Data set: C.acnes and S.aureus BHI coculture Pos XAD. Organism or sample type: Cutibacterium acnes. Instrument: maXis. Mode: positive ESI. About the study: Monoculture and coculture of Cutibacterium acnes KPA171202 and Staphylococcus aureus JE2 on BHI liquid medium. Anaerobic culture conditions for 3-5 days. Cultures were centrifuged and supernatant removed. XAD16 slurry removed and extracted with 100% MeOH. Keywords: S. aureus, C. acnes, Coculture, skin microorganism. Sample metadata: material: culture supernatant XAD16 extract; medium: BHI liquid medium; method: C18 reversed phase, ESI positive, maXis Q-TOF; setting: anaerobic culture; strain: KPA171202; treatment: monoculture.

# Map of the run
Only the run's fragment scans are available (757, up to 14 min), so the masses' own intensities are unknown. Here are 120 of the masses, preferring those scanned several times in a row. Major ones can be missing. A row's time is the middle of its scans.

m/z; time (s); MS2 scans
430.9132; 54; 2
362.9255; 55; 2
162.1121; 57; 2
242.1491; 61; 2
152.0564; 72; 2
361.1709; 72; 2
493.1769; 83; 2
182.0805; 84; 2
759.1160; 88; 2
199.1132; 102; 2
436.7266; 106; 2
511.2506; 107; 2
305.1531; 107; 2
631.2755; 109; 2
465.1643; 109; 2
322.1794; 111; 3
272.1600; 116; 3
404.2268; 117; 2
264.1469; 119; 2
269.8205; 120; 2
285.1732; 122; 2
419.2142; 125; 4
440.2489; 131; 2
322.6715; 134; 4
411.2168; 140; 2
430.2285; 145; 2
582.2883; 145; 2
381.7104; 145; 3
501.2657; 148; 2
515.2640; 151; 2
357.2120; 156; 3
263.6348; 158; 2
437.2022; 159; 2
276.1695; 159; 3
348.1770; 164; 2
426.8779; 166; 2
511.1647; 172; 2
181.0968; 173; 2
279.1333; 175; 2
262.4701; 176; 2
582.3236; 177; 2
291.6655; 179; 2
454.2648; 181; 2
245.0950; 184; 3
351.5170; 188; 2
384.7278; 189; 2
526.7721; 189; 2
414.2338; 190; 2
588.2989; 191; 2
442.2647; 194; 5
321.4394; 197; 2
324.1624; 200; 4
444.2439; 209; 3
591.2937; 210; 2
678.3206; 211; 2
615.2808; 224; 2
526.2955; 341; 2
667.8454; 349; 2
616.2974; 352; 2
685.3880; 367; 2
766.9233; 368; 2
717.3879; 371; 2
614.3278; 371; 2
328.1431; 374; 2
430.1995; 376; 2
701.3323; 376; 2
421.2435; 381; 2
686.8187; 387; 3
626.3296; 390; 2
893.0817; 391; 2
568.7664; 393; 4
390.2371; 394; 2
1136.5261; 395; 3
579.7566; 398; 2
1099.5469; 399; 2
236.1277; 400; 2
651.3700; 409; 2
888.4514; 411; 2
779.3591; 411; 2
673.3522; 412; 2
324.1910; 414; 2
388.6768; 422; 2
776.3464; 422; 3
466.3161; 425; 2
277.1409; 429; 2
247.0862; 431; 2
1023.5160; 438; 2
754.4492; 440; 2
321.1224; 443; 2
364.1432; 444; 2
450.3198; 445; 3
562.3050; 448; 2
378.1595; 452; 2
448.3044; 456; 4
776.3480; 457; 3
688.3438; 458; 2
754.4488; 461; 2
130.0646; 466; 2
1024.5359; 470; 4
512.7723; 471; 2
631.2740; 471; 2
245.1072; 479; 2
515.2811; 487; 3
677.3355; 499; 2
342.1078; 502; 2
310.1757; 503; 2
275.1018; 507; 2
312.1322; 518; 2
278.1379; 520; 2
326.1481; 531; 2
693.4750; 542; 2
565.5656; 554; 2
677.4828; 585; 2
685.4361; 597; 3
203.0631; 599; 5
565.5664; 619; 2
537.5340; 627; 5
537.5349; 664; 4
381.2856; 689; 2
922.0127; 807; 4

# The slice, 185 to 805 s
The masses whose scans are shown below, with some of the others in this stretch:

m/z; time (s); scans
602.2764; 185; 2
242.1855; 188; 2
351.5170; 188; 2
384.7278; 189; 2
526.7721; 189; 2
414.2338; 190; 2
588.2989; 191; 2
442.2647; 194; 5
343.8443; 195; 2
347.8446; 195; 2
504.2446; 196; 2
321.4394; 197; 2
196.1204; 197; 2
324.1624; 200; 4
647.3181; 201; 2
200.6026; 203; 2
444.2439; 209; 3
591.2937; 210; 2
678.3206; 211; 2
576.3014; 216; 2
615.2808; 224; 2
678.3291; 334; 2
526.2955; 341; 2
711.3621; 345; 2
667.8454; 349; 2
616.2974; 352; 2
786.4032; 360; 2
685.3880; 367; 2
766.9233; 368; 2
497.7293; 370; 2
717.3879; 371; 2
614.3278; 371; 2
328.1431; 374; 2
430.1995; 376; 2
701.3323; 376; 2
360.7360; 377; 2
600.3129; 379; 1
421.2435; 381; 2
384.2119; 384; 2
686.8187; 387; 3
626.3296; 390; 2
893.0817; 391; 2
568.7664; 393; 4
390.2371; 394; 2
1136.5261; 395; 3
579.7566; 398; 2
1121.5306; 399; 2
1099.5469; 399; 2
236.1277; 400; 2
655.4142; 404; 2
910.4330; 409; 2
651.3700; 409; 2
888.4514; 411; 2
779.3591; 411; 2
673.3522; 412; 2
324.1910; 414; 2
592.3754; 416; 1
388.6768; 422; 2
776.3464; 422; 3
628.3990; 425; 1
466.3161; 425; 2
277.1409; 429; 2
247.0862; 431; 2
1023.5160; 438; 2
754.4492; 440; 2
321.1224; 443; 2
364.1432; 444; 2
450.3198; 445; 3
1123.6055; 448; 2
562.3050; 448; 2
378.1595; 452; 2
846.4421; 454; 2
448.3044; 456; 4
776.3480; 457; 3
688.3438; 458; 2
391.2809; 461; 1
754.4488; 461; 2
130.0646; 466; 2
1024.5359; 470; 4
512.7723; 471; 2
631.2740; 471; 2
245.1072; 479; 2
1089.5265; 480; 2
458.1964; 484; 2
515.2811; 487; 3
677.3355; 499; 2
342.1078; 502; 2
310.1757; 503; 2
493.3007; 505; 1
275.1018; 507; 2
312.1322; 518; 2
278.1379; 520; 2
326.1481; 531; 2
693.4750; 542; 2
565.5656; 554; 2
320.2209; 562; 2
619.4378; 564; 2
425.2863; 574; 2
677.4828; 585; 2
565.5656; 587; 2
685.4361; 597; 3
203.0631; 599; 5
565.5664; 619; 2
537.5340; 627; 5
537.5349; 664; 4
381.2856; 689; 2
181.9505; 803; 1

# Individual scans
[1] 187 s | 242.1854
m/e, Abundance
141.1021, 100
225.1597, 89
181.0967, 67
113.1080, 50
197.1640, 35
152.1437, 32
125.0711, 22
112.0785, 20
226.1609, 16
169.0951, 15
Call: Mass differences fit NH3 to 225.1597, CH3NO to 197.1640. Tentative formulas, best first: C12H24N3O2+, score 0.85. The first would be C12H23N3O2 as [M+H]+. If C12H24N3O2+: peaks explained: 225.1597 C12H21N2O2+, 197.1640 C11H21N2O+, 152.1437 C10H18N+, 141.1021 C7H13N2O+, 125.0711 C6H9N2O+. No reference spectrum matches.

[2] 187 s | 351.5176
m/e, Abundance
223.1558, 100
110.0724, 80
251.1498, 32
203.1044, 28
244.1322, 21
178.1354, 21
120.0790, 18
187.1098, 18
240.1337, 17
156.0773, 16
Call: No confident formula. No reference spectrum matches.

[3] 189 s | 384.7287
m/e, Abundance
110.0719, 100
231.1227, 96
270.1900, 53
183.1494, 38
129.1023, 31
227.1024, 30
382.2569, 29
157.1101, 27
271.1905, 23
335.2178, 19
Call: By mass alone: 129.1023 C6H13N2O+. No confident formula. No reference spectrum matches.

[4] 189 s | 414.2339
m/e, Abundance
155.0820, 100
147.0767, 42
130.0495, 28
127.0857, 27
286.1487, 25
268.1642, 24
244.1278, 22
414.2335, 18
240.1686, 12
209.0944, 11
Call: Ion formula C18H32N5O6+; adduct and structure open. Confidence 0.97. Likely class: Polypeptides.
Annotated peaks:
- m/z 414.2335 C18H32N5O6+ precursor
- m/z 268.1642 C13H22N3O3+
- m/z 244.1278 C10H18N3O4+
- m/z 209.0944 C13H11N3+•
- m/z 147.0767 C5H11N2O3+
- m/z 130.0495 C5H8NO3+
- m/z 127.0857 C6H11N2O+

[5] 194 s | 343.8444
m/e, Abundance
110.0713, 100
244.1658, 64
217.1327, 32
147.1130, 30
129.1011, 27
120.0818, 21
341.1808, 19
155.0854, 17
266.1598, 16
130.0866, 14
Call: No confident formula. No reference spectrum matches.

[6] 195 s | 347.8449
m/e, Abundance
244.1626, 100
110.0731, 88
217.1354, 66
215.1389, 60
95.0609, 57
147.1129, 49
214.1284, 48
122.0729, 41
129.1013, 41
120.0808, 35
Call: By mass alone: 147.1129 C6H15N2O2+, 120.0808 C8H10N+. Commonly read as 120.0808 (phenylalanine immonium), though other structures fit. No confident formula. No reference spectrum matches.

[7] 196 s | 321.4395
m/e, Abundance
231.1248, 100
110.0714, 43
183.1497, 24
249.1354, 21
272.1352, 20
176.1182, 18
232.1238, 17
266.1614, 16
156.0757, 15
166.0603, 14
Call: No confident formula. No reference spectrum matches.

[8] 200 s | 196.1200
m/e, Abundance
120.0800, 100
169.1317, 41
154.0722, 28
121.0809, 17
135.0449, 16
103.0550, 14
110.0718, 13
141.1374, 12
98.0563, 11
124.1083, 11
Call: Mass differences fit C3H6 to 154.0722. By mass alone: 120.0800 C8H10N+. Commonly read as 120.0800 (phenylalanine immonium), though other structures fit. No confident formula. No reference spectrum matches.

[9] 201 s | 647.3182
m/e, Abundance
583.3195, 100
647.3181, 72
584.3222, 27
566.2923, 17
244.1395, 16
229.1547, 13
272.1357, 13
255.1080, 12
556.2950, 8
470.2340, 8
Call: Best ion formula, uncertain: C26H47N8O9S+. Confidence 0.87.
Annotated peaks:
- m/z 647.3181 C26H47N8O9S+ precursor
- m/z 566.2923 C25H40N7O8+
- m/z 556.2950 C25H42N5O9+
- m/z 470.2340 C19H32N7O7+
- m/z 255.1080 C10H15N4O4+
- m/z 244.1395 C9H18N5O3+
- m/z 229.1547 C11H21N2O3+

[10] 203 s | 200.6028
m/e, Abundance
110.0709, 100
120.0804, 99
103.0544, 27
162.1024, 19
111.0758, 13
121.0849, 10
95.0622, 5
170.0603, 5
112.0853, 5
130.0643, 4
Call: No confident formula. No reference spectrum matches.

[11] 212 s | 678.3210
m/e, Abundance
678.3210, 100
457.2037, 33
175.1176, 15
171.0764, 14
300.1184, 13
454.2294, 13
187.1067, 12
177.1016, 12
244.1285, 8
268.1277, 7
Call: By mass alone: 171.0764 C7H11N2O3+. No confident formula. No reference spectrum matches.

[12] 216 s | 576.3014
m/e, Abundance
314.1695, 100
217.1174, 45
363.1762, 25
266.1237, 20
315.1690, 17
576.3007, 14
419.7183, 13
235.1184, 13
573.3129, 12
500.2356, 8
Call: No confident formula. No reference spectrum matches.

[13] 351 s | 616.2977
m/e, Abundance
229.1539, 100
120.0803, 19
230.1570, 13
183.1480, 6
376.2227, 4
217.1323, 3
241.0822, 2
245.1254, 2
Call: Ion C30H42N5O9+, likely [M+H]+ of C30H41N5O9; structure open. Confidence 0.82.
Possible structures for C30H41N5O9 [M+H]+ (probability):
- 7% CCC(C)C(NC(=O)C1CCCN1C(=O)C(Cc1ccccc1)NC(=O)C(CCC(=O)O)NC(=O)C1CCC(=O)N1)C(=O)O (in silico)
- 4% CC(C)CC(NC(=O)C1CCCN1C(=O)C(Cc1ccccc1)NC(=O)C(CCC(=O)O)NC(=O)C1CCC(=O)N1)C(=O)O (in silico)
- 89% other
Annotated peaks:
- m/z 229.1539 C11H21N2O3+
- m/z 183.1480 C10H19N2O+
- m/z 120.0803 C8H10N+

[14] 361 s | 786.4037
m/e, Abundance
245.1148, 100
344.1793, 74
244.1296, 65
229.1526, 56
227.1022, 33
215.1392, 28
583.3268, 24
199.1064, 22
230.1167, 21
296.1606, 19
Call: Ion C38H56N7O11+, likely [M+H]+ of C38H55N7O11; structure open. A better scan would help confirm this. Confidence 0.73.
Annotated peaks:
- m/z 244.1296 C11H14N7+
- m/z 230.1167 C14H16NO2+
- m/z 227.1022 C10H15N2O4+
- m/z 215.1392 C10H19N2O3+
- m/z 199.1064 C9H15N2O3+

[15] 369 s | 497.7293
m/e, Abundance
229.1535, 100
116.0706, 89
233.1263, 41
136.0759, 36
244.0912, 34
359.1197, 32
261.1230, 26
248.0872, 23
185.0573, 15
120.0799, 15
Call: By mass alone: 136.0759 C8H10NO+, 120.0799 C8H10N+, 116.0706 C5H10NO2+. Commonly read as 136.0759 (tyrosine immonium), though other structures fit. No confident formula. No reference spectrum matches.

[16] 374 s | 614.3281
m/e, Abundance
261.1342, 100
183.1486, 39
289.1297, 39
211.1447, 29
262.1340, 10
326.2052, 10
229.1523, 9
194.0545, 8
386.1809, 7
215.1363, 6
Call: Best ion formula, uncertain: C30H44N7O7+. Confidence 0.57.
Annotated peaks:
- m/z 386.1809 C19H24N5O4+
- m/z 261.1342 C13H17N4O2+
- m/z 183.1486 C10H19N2O+

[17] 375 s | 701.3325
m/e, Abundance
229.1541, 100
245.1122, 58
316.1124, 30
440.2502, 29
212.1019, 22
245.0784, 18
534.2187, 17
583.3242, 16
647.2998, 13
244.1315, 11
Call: Mass differences fit 3 H2O to 647.2998. Tentative formulas, best first: C37H48F3N4O4S+, score 0.40. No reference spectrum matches.

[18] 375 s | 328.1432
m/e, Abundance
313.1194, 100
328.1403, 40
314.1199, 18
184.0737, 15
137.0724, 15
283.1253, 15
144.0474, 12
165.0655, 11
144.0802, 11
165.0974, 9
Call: Best ion formula, uncertain: C21H18N3O+. Confidence 0.57.
Possible structures for C21H17N3O [M+H]+ (probability):
- 19% N-(4-methoxyphenyl)-2-phenylquinazolin-4-amine, COc1ccc(Nc2nc(-c3ccccc3)nc3ccccc23)cc1
- 81% other
Annotated peaks:
- m/z 328.1403 C21H18N3O+ precursor
- m/z 313.1194 C20H15N3O+•
- m/z 144.0802 C10H10N+

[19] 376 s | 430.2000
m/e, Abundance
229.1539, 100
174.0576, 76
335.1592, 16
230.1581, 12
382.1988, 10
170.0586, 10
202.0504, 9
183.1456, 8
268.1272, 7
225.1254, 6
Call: Ion C19H32N3O6S+, likely [M+H]+ of C19H31N3O6S; structure open. Confidence 0.70. Likely class: Carboxylic acids and derivatives.
Annotated peaks:
- m/z 335.1592 C17H23N2O5+
- m/z 229.1539 C11H21N2O3+
- m/z 225.1254 C8H21N2O3S+
- m/z 174.0576 C7H12NO2S+

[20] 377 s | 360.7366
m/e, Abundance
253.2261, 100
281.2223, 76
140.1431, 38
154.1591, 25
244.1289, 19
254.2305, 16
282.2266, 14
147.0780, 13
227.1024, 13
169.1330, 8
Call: By mass alone: 154.1591 C10H20N+, 140.1431 C9H18N+. No confident formula. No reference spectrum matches.

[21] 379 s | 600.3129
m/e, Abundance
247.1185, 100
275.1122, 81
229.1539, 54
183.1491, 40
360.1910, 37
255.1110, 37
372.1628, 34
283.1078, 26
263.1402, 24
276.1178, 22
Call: Best ion formula, uncertain: C29H42N7O7+. Confidence 0.51.
Annotated peaks:
- m/z 283.1078 C16H15N2O3+
- m/z 263.1402 C17H17N3+•
- m/z 247.1185 C12H15N4O2+
- m/z 229.1539 C11H21N2O3+
- m/z 183.1491 C10H19N2O+

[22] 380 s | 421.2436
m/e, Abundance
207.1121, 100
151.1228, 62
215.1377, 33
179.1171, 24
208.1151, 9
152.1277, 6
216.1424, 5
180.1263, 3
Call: Ion C21H33N4O5+, likely [M+H]+ of C21H32N4O5; structure open. Confidence 0.84. Likely class: Carboxylic acids and derivatives.
Annotated peaks:
- m/z 215.1377 C10H19N2O3+
- m/z 207.1121 C11H15N2O2+
- m/z 179.1171 C10H15N2O+
- m/z 151.1228 C9H15N2+

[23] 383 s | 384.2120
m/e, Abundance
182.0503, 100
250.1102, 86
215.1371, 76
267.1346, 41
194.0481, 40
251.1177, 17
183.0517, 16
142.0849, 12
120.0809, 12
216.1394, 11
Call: Best ion formula, uncertain: C18H30N3O6+. A better scan would help confirm this.

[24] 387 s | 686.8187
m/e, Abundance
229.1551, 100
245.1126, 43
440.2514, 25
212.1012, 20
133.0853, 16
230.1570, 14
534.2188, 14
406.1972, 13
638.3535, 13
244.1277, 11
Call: By mass alone: 133.0853 C6H13O3+. Commonly read as 133.0853 (polyethylene glycol unit), though other structures fit. No confident formula. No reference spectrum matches.

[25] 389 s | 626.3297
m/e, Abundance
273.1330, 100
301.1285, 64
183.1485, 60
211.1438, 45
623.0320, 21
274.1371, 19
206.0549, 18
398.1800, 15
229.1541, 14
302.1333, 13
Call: Ion C31H44N7O7+, likely [M+H]+ of C31H43N7O7; structure open. Confidence 0.85.
Annotated peaks:
- m/z 398.1800 C20H24N5O4+
- m/z 229.1541 C11H21N2O3+
- m/z 211.1438 C11H19N2O2+
- m/z 206.0549 C9H8N3O3+
- m/z 183.1485 C10H19N2O+

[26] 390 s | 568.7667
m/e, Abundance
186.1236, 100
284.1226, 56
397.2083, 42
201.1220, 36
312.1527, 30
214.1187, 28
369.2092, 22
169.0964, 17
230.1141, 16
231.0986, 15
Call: By mass alone: 169.0964 C8H13N2O2+. No confident formula. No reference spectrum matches.

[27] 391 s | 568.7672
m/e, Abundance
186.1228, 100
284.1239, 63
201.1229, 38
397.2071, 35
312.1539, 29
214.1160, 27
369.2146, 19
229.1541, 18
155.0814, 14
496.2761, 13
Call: By mass alone: 155.0814 C7H11N2O2+. No confident formula. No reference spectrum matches.

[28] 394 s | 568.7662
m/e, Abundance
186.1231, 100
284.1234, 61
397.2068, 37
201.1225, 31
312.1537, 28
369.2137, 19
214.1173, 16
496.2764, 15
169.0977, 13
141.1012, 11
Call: No confident formula. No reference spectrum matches.

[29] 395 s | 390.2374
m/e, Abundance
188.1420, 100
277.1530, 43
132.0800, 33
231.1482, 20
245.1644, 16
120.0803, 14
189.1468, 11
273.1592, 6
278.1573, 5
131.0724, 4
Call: Best ion formula, uncertain: C21H32N3O4+. Confidence 0.78.
Annotated peaks:
- m/z 277.1530 C15H21N2O3+
- m/z 273.1592 C16H21N2O2+
- m/z 245.1644 C15H21N2O+
- m/z 231.1482 C14H19N2O+
- m/z 188.1420 C13H18N+
- m/z 132.0800 C9H10N+
- m/z 120.0803 C8H10N+

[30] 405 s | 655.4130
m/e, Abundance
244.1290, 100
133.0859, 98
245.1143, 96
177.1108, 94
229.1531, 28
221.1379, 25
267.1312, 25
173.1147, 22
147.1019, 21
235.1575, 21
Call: By mass alone: 133.0859 C6H13O3+. Commonly read as 133.0859 (polyethylene glycol unit), though other structures fit. No confident formula. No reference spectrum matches.

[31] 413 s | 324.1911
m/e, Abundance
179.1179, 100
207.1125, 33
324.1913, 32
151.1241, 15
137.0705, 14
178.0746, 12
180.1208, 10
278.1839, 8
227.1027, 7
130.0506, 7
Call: Ion C16H26N3O4+, likely [M+H]+ of C16H25N3O4; structure open. Confidence 0.94. Likely class: Carboxylic acids and derivatives.
Annotated peaks:
- m/z 324.1913 C16H26N3O4+ precursor
- m/z 227.1027 C10H15N2O4+
- m/z 207.1125 C11H15N2O2+
- m/z 179.1179 C10H15N2O+
- m/z 137.0705 C7H9N2O+

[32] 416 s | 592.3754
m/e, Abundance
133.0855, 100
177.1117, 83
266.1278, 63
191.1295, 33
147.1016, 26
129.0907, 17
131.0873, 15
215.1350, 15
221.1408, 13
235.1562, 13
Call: By mass alone: 147.1016 C7H15O3+, 133.0855 C6H13O3+, 129.0907 C7H13O2+. Commonly read as 133.0855 (polyethylene glycol unit), though other structures fit. No confident formula. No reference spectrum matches.

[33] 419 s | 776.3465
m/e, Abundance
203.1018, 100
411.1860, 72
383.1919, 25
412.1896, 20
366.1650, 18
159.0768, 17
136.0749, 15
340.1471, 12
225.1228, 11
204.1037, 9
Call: Ion C35H50N7O13+, likely [M+H]+ of C35H49N7O13; structure open. Confidence 0.94. Likely class: Polypeptides.
Possible structures for C35H49N7O13 [M+H]+ (probability):
- 10% CC(C)CC(NC(=O)C1CCC(=O)N1)C(=O)NC(CC(=O)O)C(=O)NC(C)C(=O)NC(Cc1ccc(O)cc1)C(=O)N1CCCC1C(=O)NC(CO)C(=O)O (in silico)
- 90% other
Annotated peaks:
- m/z 383.1919 C17H27N4O6+
- m/z 225.1228 C11H17N2O3+
- m/z 203.1018 C8H15N2O4+
- m/z 159.0768 C6H11N2O3+
- m/z 136.0749 C8H10NO+

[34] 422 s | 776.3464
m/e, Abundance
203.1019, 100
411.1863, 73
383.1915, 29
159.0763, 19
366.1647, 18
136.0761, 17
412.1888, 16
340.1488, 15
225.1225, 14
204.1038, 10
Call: Ion C35H50N7O13+, likely [M+H]+ of C35H49N7O13; structure open. Confidence 0.95. Likely class: Polypeptides.
Possible structures for C35H49N7O13 [M+H]+ (probability):
- 10% CC(C)CC(NC(=O)C1CCC(=O)N1)C(=O)NC(CC(=O)O)C(=O)NC(C)C(=O)NC(Cc1ccc(O)cc1)C(=O)N1CCCC1C(=O)NC(CO)C(=O)O (in silico)
- 90% other
Annotated peaks:
- m/z 340.1488 C15H22N3O6+
- m/z 225.1225 C11H17N2O3+
- m/z 203.1019 C8H15N2O4+
- m/z 159.0763 C6H11N2O3+
- m/z 136.0761 C8H10NO+

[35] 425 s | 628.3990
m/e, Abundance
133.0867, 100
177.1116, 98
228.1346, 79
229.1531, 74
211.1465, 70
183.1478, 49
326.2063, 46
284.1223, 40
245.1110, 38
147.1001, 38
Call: No confident formula. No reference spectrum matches.

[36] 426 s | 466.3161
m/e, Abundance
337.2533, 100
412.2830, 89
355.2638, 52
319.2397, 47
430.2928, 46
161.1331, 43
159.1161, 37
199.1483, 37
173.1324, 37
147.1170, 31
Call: Putatively glycohyocholic acid (C26H43NO6, [M+H]+): C12C(O)C(O)C3CC(O)CCC3(C)C1CCC1(C)C(C(C)CCC(=O)NCC(=O)O)CCC21. Belongs to Lipids and lipid-like molecules > Steroids and steroid derivatives.
Annotated peaks:
- m/z 430.2928 C26H40NO4+
- m/z 412.2830 C26H38NO3+
- m/z 319.2397 C24H31+
- m/z 199.1483 C15H19+
- m/z 173.1324 C13H17+
- m/z 159.1161 C12H15+
- m/z 147.1170 C11H15+

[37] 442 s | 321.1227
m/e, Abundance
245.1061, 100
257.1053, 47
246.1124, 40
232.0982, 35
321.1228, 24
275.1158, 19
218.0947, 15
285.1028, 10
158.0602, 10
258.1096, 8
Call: Ion C19H17N2O3+, likely [M+H]+ of C19H16N2O3; structure open. Confidence 1.00. Likely class: Indoles and derivatives.
Possible structures for C19H16N2O3 [M+H]+ (probability):
- 15% O=C(O)C(O)Cc1c(-c2c[nH]c3ccccc23)[nH]c2ccccc12 (in silico)
- 5% O=C(O)C(O)C(c1c[nH]c2ccccc12)c1c[nH]c2ccccc12 (in silico)
- 80% other
Annotated peaks:
- m/z 321.1228 C19H17N2O3+ precursor
- m/z 275.1158 C18H15N2O+
- m/z 245.1061 C17H13N2+
- m/z 232.0982 C16H12N2+•
- m/z 158.0602 C10H8NO+

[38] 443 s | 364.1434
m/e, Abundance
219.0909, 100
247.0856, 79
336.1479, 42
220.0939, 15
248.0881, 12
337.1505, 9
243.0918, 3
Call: Ion C24H18N3O+, likely [M+H]+ of C24H17N3O; structure open. Confidence 0.99. Likely class: Indoles and derivatives.
Annotated peaks:
- m/z 336.1479 C23H18N3+
- m/z 247.0856 C16H11N2O+
- m/z 219.0909 C15H11N2+

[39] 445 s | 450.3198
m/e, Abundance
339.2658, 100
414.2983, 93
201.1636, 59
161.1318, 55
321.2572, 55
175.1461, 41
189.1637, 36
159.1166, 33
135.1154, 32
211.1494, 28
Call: [M+H]+ of Glycoursodeoxycholic acid (C26H43NO5); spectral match. CC(CCC(=O)NCC(=O)O)C1CCC2C3C(O)CC4CC(O)CCC4(C)C3CCC12C Ambiguous: glycodeoxycholic acid (CC(CCC(=O)NCC(=O)O)C1CCC2C3CCC4CC(O)CCC4(C)C3CC(O)C12C) fits too. Belongs to Lipids and lipid-like molecules > Steroids and steroid derivatives.
Annotated peaks:
- m/z 414.2983 C26H40NO3+
- m/z 339.2658 C24H35O+
- m/z 321.2572 C24H33+
- m/z 201.1636 C15H21+
- m/z 189.1637 C14H21+
- m/z 161.1318 C12H17+
- m/z 159.1166 C12H15+

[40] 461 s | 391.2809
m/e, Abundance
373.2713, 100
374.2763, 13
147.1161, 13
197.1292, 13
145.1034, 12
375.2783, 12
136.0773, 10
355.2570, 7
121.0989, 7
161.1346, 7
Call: Best ion formula, uncertain: C22H40NaO4+. Confidence 0.61.
Annotated peaks:
- m/z 373.2713 C22H38NaO3+
- m/z 147.1161 C11H15+

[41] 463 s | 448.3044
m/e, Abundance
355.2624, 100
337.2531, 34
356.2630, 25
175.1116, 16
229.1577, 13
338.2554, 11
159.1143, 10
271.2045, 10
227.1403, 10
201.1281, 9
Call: Ion formula C26H42NO5+; adduct and structure open. Confidence 1.00. Likely class: Steroids and steroid derivatives.
Annotated peaks:
- m/z 355.2624 C24H35O2+
- m/z 271.2045 C19H27O+
- m/z 229.1577 C16H21O+
- m/z 175.1116 C12H15O+

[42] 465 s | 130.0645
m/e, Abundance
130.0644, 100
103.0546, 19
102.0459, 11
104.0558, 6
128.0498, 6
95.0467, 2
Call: Ion formula C9H8N+; adduct and structure open. Confidence 0.98.
Annotated peaks:
- m/z 130.0644 C9H8N+ precursor
- m/z 103.0546 C8H7+
- m/z 102.0459 C8H6+•

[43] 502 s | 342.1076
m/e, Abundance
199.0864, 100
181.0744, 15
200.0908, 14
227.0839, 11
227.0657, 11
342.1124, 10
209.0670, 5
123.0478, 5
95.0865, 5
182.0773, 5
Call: Ion C17H16N3O5+, likely [M+H]+ of C17H15N3O5; structure open. Confidence 0.95.
Possible structures for C17H15N3O5 [M+H]+ (probability):
- 22% Cc1nc(C(=O)NC(CC(=O)O)C(=O)O)cc2c1[nH]c1ccccc12 (in silico)
- 78% other
Annotated peaks:
- m/z 227.0657 C9H11N2O5+
- m/z 199.0864 C12H11N2O+

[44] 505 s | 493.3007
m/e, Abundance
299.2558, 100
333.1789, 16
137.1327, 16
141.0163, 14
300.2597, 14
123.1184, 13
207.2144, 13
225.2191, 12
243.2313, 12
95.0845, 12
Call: Best ion formula, uncertain: C24H45O10+. A better scan would help confirm this.

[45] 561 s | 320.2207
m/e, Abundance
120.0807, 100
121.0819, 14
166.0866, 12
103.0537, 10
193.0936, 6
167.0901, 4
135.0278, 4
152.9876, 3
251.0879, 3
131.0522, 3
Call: Level 2: Phe-C10:0 | C19H29NO3 | [M+H]+ | CCCCCCCCCC(=O)NC(Cc1ccccc1)C(=O)O.
Annotated peaks:
- m/z 166.0866 C9H12NO2+ (*NC(Cc1ccccc1)C(=O)O)
- m/z 120.0807 C8H10N+ phenylalanine immonium
- m/z 103.0537 C8H7+

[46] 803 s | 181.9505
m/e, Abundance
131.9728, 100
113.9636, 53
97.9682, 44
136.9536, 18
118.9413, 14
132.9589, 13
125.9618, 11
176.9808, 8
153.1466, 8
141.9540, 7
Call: Likely inorganic or metal-containing ion. Confidence 0.65.

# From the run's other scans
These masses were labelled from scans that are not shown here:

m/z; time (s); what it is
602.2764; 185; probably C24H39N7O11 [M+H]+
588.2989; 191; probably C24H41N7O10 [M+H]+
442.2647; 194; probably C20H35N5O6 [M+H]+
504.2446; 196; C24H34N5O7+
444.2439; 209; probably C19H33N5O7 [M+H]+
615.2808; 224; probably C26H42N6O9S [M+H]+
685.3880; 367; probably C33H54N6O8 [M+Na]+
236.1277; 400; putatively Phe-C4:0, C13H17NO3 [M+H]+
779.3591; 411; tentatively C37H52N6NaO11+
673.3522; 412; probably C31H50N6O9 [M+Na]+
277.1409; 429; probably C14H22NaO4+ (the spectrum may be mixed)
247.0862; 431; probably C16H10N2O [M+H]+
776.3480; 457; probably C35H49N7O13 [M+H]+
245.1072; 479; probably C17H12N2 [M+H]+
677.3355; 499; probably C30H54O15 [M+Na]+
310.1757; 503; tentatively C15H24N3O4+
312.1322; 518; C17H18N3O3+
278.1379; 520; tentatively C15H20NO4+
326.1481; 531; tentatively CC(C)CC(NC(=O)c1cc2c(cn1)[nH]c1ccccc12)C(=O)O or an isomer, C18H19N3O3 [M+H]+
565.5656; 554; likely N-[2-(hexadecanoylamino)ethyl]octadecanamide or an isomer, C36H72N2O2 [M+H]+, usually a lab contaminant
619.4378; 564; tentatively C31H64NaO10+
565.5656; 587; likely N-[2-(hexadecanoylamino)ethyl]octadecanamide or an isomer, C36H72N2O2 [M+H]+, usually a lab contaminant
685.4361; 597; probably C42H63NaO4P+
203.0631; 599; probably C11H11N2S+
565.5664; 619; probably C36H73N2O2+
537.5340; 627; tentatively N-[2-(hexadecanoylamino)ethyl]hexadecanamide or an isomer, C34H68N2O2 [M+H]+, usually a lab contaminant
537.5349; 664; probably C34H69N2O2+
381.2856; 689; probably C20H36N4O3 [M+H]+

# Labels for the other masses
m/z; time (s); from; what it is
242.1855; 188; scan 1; unassigned
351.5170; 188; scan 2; unassigned
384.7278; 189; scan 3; unassigned
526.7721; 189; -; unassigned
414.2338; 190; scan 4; C18H32N5O6+
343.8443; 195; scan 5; unassigned
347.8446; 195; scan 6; unassigned
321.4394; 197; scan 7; unassigned
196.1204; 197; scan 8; unassigned
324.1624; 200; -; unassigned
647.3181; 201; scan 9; tentatively C26H47N8O9S+
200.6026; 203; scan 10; unassigned
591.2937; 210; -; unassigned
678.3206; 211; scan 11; unassigned
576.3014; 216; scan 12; unassigned
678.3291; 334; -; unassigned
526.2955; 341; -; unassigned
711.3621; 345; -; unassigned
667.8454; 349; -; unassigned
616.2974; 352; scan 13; probably C30H41N5O9 [M+H]+
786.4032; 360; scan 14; probably C38H55N7O11 [M+H]+
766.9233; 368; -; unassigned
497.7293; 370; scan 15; unassigned
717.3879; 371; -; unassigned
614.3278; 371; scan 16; tentatively C30H44N7O7+
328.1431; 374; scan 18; tentatively C21H18N3O+
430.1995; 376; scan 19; probably C19H31N3O6S [M+H]+
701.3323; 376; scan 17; unassigned
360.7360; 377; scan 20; unassigned
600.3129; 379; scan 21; tentatively C29H42N7O7+
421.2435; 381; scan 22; probably C21H32N4O5 [M+H]+
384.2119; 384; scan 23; tentatively C18H30N3O6+
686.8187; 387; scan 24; unassigned
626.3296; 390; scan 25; probably C31H43N7O7 [M+H]+
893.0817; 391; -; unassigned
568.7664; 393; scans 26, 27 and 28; unassigned
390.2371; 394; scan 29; tentatively C21H32N3O4+
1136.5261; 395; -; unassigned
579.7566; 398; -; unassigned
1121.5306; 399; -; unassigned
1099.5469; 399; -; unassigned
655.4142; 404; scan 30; unassigned
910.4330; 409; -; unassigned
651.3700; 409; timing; probably [M+H]+ of the molecule that gives 673.3522 (C31H50N6O9)
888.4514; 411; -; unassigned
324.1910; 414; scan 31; probably C16H25N3O4 [M+H]+
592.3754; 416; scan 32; unassigned
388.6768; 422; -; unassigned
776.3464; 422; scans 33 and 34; probably C35H49N7O13 [M+H]+
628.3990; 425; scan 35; unassigned
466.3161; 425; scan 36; putatively glycohyocholic acid, C26H43NO6 [M+H]+
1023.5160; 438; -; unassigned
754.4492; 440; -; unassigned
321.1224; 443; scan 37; probably C19H16N2O3 [M+H]+
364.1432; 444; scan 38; probably C24H17N3O [M+H]+
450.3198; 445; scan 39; putatively Glycoursodeoxycholic acid or an isomer, C26H43NO5 [M+H]+
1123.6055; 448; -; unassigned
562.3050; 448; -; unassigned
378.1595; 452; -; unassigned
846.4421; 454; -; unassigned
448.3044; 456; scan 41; C26H42NO5+
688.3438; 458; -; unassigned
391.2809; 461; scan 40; tentatively C22H40NaO4+
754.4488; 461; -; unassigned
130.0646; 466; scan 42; C9H8N+
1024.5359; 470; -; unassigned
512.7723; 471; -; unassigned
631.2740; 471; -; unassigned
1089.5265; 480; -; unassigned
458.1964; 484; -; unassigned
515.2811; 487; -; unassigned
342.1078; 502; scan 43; probably C17H15N3O5 [M+H]+
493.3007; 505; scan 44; tentatively C24H45O10+
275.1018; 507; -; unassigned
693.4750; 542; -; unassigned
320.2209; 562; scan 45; putatively Phe-C10:0, C19H29NO3 [M+H]+
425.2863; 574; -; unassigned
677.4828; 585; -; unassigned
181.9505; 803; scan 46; probably an inorganic or metal-containing ion

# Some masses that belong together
- At 412 s, 2 masses probably come from one molecule, C31H50N6O9: 673.3522 [M+Na]+ and 651.3700 [M+H]+.